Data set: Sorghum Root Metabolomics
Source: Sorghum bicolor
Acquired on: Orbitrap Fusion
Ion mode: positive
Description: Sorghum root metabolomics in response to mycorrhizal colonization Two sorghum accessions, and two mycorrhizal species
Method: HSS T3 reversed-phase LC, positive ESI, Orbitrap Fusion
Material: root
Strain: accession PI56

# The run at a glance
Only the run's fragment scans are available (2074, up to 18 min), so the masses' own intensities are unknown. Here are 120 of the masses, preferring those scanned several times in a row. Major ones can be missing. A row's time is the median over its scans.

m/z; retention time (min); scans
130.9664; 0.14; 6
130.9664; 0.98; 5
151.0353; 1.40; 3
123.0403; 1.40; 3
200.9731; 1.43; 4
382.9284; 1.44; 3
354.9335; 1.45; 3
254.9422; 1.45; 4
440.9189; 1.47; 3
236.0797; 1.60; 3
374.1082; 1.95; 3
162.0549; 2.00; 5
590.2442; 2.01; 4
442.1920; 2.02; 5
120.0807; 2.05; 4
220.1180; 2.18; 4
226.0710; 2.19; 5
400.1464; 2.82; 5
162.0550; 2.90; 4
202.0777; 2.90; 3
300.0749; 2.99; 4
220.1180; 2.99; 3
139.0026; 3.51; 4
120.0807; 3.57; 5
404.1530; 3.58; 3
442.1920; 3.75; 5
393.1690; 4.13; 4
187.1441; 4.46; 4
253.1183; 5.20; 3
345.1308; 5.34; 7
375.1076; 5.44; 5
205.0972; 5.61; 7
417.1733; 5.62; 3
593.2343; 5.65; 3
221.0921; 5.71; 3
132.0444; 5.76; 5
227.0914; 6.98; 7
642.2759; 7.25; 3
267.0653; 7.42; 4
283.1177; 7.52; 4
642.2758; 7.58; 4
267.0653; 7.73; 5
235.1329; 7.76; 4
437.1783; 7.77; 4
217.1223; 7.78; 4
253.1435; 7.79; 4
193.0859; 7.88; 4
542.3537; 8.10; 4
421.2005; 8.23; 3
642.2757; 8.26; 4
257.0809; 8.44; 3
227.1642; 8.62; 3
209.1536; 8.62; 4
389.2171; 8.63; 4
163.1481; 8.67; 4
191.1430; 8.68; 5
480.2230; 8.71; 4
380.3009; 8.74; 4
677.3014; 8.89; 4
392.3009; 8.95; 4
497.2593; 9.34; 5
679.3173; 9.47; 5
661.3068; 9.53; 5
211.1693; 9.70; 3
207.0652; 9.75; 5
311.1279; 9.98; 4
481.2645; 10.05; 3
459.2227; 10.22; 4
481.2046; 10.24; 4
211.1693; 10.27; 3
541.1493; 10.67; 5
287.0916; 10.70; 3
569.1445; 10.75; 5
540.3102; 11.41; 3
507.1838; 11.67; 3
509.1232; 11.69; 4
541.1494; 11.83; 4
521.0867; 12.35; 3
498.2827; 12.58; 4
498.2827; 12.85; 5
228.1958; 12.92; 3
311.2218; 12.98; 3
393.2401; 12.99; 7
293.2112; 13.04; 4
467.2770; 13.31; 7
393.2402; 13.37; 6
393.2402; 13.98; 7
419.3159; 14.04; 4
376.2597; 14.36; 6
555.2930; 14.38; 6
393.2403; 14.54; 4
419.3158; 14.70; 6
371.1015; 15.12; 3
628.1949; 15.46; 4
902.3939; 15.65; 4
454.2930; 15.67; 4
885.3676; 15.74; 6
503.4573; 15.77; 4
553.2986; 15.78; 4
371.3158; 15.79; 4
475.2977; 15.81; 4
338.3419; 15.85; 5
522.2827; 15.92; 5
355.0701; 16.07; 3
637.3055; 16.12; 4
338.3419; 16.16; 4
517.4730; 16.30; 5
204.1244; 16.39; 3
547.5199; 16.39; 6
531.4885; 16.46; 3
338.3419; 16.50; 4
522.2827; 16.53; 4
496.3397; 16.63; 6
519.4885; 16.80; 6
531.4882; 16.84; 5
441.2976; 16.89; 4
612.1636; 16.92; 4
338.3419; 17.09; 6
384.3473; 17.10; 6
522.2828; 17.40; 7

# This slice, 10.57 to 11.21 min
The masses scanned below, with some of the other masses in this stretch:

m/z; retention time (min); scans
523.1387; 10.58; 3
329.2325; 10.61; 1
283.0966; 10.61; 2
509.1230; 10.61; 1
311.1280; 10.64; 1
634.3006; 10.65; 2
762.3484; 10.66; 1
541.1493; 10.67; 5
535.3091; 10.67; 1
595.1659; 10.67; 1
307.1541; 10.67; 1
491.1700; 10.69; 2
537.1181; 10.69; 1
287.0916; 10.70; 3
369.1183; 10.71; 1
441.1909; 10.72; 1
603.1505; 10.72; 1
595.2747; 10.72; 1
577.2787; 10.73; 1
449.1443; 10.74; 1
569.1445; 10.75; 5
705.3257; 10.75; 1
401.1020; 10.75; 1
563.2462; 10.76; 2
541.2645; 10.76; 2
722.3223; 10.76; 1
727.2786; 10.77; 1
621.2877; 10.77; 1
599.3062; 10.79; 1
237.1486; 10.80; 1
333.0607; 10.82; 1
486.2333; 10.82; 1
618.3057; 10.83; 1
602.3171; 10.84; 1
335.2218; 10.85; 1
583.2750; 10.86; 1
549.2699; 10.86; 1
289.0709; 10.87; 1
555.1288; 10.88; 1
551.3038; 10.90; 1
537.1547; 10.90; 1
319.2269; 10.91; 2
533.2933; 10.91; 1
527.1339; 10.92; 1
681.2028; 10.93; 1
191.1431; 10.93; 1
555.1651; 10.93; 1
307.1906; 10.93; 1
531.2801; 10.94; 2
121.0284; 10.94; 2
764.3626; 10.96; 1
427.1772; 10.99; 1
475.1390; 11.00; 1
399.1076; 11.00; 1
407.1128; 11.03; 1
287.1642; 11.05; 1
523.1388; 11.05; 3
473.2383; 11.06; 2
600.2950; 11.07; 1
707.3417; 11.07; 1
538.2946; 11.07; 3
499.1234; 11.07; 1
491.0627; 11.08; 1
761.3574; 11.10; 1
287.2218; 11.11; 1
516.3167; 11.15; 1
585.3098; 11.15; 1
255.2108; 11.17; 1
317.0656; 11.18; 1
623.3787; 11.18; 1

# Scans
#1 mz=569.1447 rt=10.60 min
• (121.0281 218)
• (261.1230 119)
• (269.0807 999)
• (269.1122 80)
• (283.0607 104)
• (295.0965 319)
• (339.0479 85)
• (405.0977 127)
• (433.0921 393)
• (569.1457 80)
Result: Best ion formula, uncertain: C32H25O10+. Estimated probability 0.62.
Peak assignments: 569.1457 = C32H25O10+ (precursor) | 339.0479 = C18H11O7+ | 295.0965 = C18H15O4+ | 269.0807 = C16H13O4+ | 121.0281 = C7H5O2+

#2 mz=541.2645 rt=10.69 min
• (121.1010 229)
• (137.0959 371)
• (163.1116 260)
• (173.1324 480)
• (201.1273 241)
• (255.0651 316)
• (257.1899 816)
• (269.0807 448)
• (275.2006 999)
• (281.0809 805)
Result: Best ion formula, uncertain: C27H41O11+. Estimated probability 0.81.
Peak assignments: 275.2006 = C18H27O2+ | 269.0807 = C16H13O4+ | 257.1899 = C18H25O+ | 255.0651 = C15H11O4+ | 201.1273 = C14H17O+ | 173.1324 = C13H17+ | 163.1116 = C11H15O+ | 137.0959 = C9H13O+ | 121.1010 = C9H13+

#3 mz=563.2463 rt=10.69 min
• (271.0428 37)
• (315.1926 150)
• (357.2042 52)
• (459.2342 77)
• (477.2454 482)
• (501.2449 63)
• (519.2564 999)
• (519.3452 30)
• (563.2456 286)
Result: Likely formula C27H40O11 ([M+Na]+, ion C27H40NaO11+).

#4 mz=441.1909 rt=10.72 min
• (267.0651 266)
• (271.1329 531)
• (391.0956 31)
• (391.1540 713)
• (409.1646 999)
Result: Likely formula C25H28O7 ([M+H]+, ion C25H29O7+).

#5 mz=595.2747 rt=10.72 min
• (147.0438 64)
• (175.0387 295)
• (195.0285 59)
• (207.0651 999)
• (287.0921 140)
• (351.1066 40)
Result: Ion formula C30H43O12+; adduct and structure open. Estimated probability 0.99.
Peak assignments: 351.1066 = C17H19O8+ | 207.0651 = C11H11O4+ | 195.0285 = C9H7O5+ | 175.0387 = C10H7O3+ | 147.0438 = C9H7O2+

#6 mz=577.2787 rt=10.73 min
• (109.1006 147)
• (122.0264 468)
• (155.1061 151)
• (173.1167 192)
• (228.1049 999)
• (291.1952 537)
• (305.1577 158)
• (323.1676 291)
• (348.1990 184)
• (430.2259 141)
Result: By mass alone: 173.1167 C9H17O3+, 155.1061 C9H15O2+, 109.1006 C8H13+. No confident formula. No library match.

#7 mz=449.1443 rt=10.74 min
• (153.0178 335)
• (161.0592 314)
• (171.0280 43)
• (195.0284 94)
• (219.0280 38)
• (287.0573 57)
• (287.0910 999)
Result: Likely Isosakuranin, COc1ccc(C2CC(=O)c3c(O)cc(OC4OC(CO)C(O)C(O)C4O)cc3O2)cc1 or a close isomer (C22H24O10, [M+H]+). Estimated probability 0.89. Likely class: Flavonoids.
Peak assignments: 287.0910 = C16H15O5+ | 195.0284 = C9H7O5+ | 171.0280 = C7H7O5+ | 161.0592 = C10H9O2+ | 153.0178 = C7H5O4+
Ranked candidates for C22H24O10 [M+H]+: Isosakuranin, COc1ccc(C2CC(=O)c3c(O)cc(OC4OC(CO)C(O)C(O)C4O)cc3O2)cc1, p=10% | not listed, p=90%

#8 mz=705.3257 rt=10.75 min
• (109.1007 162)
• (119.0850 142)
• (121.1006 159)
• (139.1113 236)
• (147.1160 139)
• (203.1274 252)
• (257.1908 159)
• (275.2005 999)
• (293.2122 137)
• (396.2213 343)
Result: By mass alone: 147.1160 C11H15+, 139.1113 C9H15O+, 121.1006 C9H13+, 119.0850 C9H11+, 109.1007 C8H13+. No confident formula. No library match.

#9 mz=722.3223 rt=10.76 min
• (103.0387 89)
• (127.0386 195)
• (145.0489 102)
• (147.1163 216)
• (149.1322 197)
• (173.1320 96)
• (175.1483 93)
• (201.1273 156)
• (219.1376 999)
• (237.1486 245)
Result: By mass alone: 173.1320 C13H17+, 149.1322 C11H17+, 147.1163 C11H15+, 145.0489 C6H9O4+, 127.0386 C6H7O3+, 103.0387 C4H7O3+. No confident formula. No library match.

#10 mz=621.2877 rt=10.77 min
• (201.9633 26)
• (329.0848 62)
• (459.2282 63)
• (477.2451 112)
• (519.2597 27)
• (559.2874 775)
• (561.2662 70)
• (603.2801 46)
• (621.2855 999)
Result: Likely formula C30H46O12 ([M+Na]+, ion C30H46NaO12+). Estimated probability 0.96.
Peak assignments: 621.2855 = C30H46NaO12+ (precursor) | 561.2662 = C28H42NaO10+ (C2H4O2 lost) | 559.2874 = C29H44NaO9+ (CH2O3 lost) | 477.2451 = C24H38NaO8+ | 329.0848 = C14H17O9+

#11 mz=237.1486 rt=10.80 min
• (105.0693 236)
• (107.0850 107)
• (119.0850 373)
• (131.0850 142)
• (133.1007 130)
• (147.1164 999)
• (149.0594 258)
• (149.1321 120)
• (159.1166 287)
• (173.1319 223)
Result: Likely formula C14H20O3 ([M+H]+, ion C14H21O3+). Estimated probability 0.91.
Peak assignments: 173.1319 = C13H17+ (CH2O2 + H2O lost) | 159.1166 = C12H15+ (C2H6O3 lost) | 149.1321 = C11H17+ (C3H4O3 lost) | 149.0594 = C9H9O2+ (C5H12O lost) | 147.1164 = C11H15+ (C3H6O3 lost) | 133.1007 = C10H13+ | 131.0850 = C10H11+ | 119.0850 = C9H11+ | 107.0850 = C8H11+ | 105.0693 = C8H9+

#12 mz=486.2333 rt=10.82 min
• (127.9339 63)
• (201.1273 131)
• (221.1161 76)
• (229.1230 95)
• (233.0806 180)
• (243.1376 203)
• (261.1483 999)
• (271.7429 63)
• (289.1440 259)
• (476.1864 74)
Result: Likely formula C23H32O10 ([M+NH4]+, ion C23H36NO10+). Estimated probability 0.90.
Peak assignments: 261.1483 = C16H21O3+ | 243.1376 = C16H19O2+ | 233.0806 = C13H13O4+ | 221.1161 = C13H17O3+ | 201.1273 = C14H17O+

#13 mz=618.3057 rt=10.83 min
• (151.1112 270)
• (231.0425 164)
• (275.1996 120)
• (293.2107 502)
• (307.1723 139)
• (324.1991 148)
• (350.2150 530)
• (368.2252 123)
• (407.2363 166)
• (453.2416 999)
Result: Likely formula C28H47N3O10S ([M+H]+, ion C28H48N3O10S+). Estimated probability 0.75.
Peak assignments: 407.2363 = C18H35N2O8+ | 368.2252 = C20H34NO3S+ | 324.1991 = C18H30NO2S+ | 307.1723 = C18H27O2S+ | 293.2107 = C18H29O3+ | 275.1996 = C18H27O2+ | 151.1112 = C10H15O+

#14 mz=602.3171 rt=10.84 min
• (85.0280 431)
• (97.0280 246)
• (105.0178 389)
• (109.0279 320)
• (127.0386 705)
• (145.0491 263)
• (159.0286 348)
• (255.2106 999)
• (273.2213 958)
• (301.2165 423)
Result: Likely formula C29H44O12 ([M+NH4]+, ion C29H48NO12+). Estimated probability 0.99.
Peak assignments: 273.2213 = C19H29O+ | 255.2106 = C19H27+ | 159.0286 = C6H7O5+ | 145.0491 = C6H9O4+ | 127.0386 = C6H7O3+ | 109.0279 = C6H5O2+ | 105.0178 = C3H5O4+ | 97.0280 = C5H5O2+ | 85.0280 = C4H5O2+

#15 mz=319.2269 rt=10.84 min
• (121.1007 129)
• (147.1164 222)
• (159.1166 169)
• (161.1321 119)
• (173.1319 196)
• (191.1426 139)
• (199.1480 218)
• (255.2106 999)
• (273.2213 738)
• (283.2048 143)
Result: Likely formula C20H30O3 ([M+H]+, ion C20H31O3+). Estimated probability 0.76.
Peak assignments: 283.2048 = C20H27O+ (2 H2O lost) | 273.2213 = C19H29O+ (CH2O2 lost) | 255.2106 = C19H27+ (CH2O2 + H2O lost) | 199.1480 = C15H19+ | 191.1426 = C13H19O+ | 173.1319 = C13H17+ | 161.1321 = C12H17+ | 159.1166 = C12H15+ | 147.1164 = C11H15+ | 121.1007 = C9H13+
Ranked candidates for C20H30O3 [M+H]+: Isosteviol, CC12CCC3C(CCC4C(C)(C(=O)O)CCCC34C)(CC1=O)C2, p=12% | Steviol, C=C1CC23CCC4C(C)(C(=O)O)CCCC4(C)C2CCC1(O)C3, p=4% | not listed, p=84%

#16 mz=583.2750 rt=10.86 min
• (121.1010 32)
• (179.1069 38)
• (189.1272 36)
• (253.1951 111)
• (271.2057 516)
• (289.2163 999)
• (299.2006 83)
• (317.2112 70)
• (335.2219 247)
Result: Likely formula C29H42O12 ([M+H]+, ion C29H43O12+).

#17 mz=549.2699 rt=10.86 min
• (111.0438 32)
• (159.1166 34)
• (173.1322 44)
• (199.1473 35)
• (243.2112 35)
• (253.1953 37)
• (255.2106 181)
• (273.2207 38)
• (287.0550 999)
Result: Best ion formula, uncertain: C29H41O10+. This scan alone may not settle the call. Estimated probability 0.79.
Peak assignments: 287.0550 = C15H11O6+ | 255.2106 = C19H27+ | 173.1322 = C13H17+

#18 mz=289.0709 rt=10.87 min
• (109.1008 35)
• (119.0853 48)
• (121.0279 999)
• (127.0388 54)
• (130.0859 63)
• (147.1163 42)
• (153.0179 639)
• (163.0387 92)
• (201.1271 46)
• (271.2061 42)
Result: Likely formula C15H12O6 ([M+H]+, ion C15H13O6+). Estimated probability 0.98.
Peak assignments: 163.0387 = C9H7O3+ | 153.0179 = C7H5O4+ | 127.0388 = C6H7O3+ | 121.0279 = C7H5O2+
Ranked candidates for C15H12O6 [M+H]+: 2,4,4',6-tetrahydroxydibenzoylmethane, O=C(CC(=O)c1c(O)cc(O)cc1O)c1ccc(O)cc1, p=14% | O=C1C=C(O)C2=C(O)CC(O)(c3ccc(O)cc3)OC2=C1, p=14% | not listed, p=72%

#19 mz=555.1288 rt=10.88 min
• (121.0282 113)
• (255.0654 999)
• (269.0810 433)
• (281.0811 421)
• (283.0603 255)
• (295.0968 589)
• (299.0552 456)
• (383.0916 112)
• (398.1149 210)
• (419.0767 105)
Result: Best ion formula, uncertain: C31H23O10+. This ion alone may not settle the call.

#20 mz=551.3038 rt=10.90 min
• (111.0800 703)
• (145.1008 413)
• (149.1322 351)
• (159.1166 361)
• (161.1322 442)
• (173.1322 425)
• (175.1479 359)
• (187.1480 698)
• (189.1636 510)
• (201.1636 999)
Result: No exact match. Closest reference: a known compound, C=C(C)C1CCC2(C(=O)O)CCC3(C)C(CCC4C5(C)CCC(=O)C(C)(C)C5C(O)CC43C)C12 ([M+H]+ 471.3469), shifted by +79.9568 (+O3S). Ion C30H47O7S+, neutral C30H46O7S. The scaffold is a hypothesis.
Peak assignments: 201.1636 = C15H21+ | 189.1636 = C14H21+ | 187.1480 = C14H19+ | 175.1479 = C13H19+ | 173.1322 = C13H17+ | 161.1322 = C12H17+ | 159.1166 = C12H15+ | 149.1322 = C11H17+ | 145.1008 = C11H13+

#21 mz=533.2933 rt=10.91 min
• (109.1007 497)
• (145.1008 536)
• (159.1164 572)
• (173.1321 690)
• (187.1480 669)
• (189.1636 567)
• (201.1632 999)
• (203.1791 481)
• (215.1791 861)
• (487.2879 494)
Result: Formula only (level 4): ion C30H45O6S+; adduct uncertain.
Peak assignments: 215.1791 = C16H23+ | 203.1791 = C15H23+ | 201.1632 = C15H21+ | 189.1636 = C14H21+ | 187.1480 = C14H19+ | 173.1321 = C13H17+ | 159.1164 = C12H15+ | 145.1008 = C11H13+ | 109.1007 = C8H13+

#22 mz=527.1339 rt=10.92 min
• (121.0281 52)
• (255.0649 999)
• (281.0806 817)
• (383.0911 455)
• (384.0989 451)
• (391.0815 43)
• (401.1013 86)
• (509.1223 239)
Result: Best ion formula, uncertain: C30H23O9+. Estimated probability 0.80.
Peak assignments: 509.1223 = C30H21O8+ (H2O lost) | 401.1013 = C24H17O6+ | 384.0989 = C24H16O5+• | 383.0911 = C24H15O5+ | 281.0806 = C17H13O4+ | 255.0649 = C15H11O4+ | 121.0281 = C7H5O2+

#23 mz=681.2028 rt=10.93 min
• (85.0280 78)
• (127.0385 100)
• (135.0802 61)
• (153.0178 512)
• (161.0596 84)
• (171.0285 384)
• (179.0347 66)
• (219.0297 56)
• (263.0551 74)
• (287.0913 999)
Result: Ion formula C31H37O17+; adduct and structure open. Estimated probability 0.99. Likely class: Flavonoids.
Peak assignments: 287.0913 = C16H15O5+ | 263.0551 = C13H11O6+ | 171.0285 = C7H7O5+ | 161.0596 = C10H9O2+ | 153.0178 = C7H5O4+ | 135.0802 = C9H11O+ | 127.0385 = C6H7O3+ | 85.0280 = C4H5O2+

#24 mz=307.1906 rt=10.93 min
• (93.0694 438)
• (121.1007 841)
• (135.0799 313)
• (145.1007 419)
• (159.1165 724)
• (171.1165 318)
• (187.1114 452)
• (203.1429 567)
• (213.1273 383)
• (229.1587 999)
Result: Ion formula C18H27O4+; adduct and structure open. Estimated probability 1.00.
Peak assignments: 229.1587 = C16H21O+ (C2H6O3 lost) | 213.1273 = C15H17O+ | 203.1429 = C14H19O+ | 187.1114 = C13H15O+ | 171.1165 = C13H15+ | 159.1165 = C12H15+ | 145.1007 = C11H13+ | 135.0799 = C9H11O+ | 121.1007 = C9H13+ | 93.0694 = C7H9+

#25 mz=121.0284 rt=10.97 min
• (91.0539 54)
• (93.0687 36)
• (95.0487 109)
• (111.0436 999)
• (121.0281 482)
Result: Ion formula C7H5O2+; adduct and structure open.

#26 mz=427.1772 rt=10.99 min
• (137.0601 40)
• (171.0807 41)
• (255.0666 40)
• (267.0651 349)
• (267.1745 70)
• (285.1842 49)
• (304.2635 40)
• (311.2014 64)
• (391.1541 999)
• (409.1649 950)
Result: Precursor loses H2O to 409.1649, 2 H2O to 391.1541. Ranked ion formulas (unconfirmed): C19H32NaO7S+, score 0.22. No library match.

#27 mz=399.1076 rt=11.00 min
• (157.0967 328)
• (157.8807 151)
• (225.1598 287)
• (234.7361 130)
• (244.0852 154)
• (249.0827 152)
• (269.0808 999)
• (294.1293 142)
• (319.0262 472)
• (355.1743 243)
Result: Best ion formula, uncertain: C21H19O8+.

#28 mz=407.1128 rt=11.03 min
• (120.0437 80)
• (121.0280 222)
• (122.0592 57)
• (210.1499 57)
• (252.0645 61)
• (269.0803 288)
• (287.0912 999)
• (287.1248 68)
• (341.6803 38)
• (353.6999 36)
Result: By mass alone: 122.0592 C7H8NO+, 120.0437 C7H6NO+. No confident formula. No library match.

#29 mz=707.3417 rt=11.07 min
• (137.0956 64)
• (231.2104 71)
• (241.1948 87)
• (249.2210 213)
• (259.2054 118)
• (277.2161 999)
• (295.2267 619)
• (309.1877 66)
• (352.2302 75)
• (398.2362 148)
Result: By mass alone: 137.0956 C9H13O+. No confident formula. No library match.

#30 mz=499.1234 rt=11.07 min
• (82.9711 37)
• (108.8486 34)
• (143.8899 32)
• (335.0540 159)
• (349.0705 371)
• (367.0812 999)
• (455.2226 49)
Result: Ion formula C25H23O11+; adduct and structure open.

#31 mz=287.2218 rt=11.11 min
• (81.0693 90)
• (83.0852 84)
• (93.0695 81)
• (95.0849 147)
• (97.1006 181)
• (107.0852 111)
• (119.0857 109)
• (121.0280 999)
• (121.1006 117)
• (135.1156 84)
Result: Likely formula C16H30O4 ([M+H]+, ion C16H31O4+).

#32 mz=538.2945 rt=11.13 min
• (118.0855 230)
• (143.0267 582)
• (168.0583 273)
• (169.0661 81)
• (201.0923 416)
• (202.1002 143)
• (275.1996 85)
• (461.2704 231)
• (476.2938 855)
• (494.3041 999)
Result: By mass alone: 118.0855 C5H12NO2+. Ranked ion formulas (unconfirmed): C27H44N3O6S+, score 0.46. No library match.

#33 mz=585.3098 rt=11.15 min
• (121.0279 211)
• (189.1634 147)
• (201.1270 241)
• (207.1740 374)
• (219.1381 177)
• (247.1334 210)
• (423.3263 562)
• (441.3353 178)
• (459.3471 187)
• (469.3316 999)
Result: Best ion formula, uncertain: C30H49O9S+.

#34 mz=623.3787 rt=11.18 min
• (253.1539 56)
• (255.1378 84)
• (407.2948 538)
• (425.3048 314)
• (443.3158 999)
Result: Best ion formula, uncertain: C34H55O10+.

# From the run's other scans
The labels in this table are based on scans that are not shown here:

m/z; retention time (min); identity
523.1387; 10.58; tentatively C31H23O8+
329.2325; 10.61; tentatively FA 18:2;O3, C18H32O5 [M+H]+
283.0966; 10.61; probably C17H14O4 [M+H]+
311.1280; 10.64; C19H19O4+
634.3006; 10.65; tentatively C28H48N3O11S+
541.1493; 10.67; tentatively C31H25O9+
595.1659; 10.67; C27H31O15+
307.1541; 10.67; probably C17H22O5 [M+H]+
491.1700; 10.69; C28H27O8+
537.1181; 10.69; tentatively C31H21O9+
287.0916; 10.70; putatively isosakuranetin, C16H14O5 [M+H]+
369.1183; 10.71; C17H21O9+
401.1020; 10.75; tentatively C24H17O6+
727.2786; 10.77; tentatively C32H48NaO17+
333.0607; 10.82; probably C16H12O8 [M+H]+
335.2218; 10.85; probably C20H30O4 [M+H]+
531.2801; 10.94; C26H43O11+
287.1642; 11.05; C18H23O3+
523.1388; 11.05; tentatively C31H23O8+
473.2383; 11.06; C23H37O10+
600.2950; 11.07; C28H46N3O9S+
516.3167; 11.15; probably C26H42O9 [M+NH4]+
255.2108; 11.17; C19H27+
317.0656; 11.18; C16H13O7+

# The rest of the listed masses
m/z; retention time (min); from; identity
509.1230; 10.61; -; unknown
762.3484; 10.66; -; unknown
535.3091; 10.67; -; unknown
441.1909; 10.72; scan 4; probably C25H28O7 [M+H]+
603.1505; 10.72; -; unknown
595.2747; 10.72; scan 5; C30H43O12+
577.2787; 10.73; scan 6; unknown
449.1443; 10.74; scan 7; likely Isosakuranin or an isomer, C22H24O10 [M+H]+
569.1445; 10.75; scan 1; tentatively C32H25O10+
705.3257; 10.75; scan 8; unknown
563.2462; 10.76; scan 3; probably C27H40O11 [M+Na]+
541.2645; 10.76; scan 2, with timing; probably [M+H]+ of the molecule that gives 563.2462 (C27H40O11)
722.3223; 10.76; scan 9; unknown
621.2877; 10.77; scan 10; probably C30H46O12 [M+Na]+
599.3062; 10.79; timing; probably [M+H]+ of the molecule that gives 621.2877 (C30H46O12)
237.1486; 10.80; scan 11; probably C14H20O3 [M+H]+
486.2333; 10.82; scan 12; probably C23H32O10 [M+NH4]+
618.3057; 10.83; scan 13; probably C28H47N3O10S [M+H]+
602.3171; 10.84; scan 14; probably C29H44O12 [M+NH4]+
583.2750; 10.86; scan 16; probably C29H42O12 [M+H]+
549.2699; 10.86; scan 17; tentatively C29H41O10+
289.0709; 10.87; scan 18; probably C15H12O6 [M+H]+
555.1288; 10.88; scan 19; tentatively C31H23O10+
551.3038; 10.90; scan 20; probably C30H46O7S [M+H]+
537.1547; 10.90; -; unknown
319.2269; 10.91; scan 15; probably C20H30O3 [M+H]+
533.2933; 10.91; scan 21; C30H45O6S+
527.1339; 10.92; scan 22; tentatively C30H23O9+
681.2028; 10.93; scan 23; C31H37O17+
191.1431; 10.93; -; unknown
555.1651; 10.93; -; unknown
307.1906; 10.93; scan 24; C18H27O4+
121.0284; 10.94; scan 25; probably C7H5O2+
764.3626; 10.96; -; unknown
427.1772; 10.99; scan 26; unknown
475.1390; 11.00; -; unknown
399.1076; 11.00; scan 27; tentatively C21H19O8+
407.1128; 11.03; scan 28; unknown
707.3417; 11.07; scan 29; unknown
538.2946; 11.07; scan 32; unknown
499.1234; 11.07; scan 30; probably C25H23O11+
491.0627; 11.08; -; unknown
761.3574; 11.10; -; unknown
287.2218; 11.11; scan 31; probably C16H30O4 [M+H]+
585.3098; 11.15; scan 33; tentatively C30H49O9S+
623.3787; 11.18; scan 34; tentatively C34H55O10+

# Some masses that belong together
- At 10.76 min, 2 masses probably come from one molecule, C27H40O11: 563.2462 [M+Na]+ and 541.2645 [M+H]+.
- At 10.77 min, 2 masses probably come from one molecule, C30H46O12: 621.2877 [M+Na]+ and 599.3062 [M+H]+.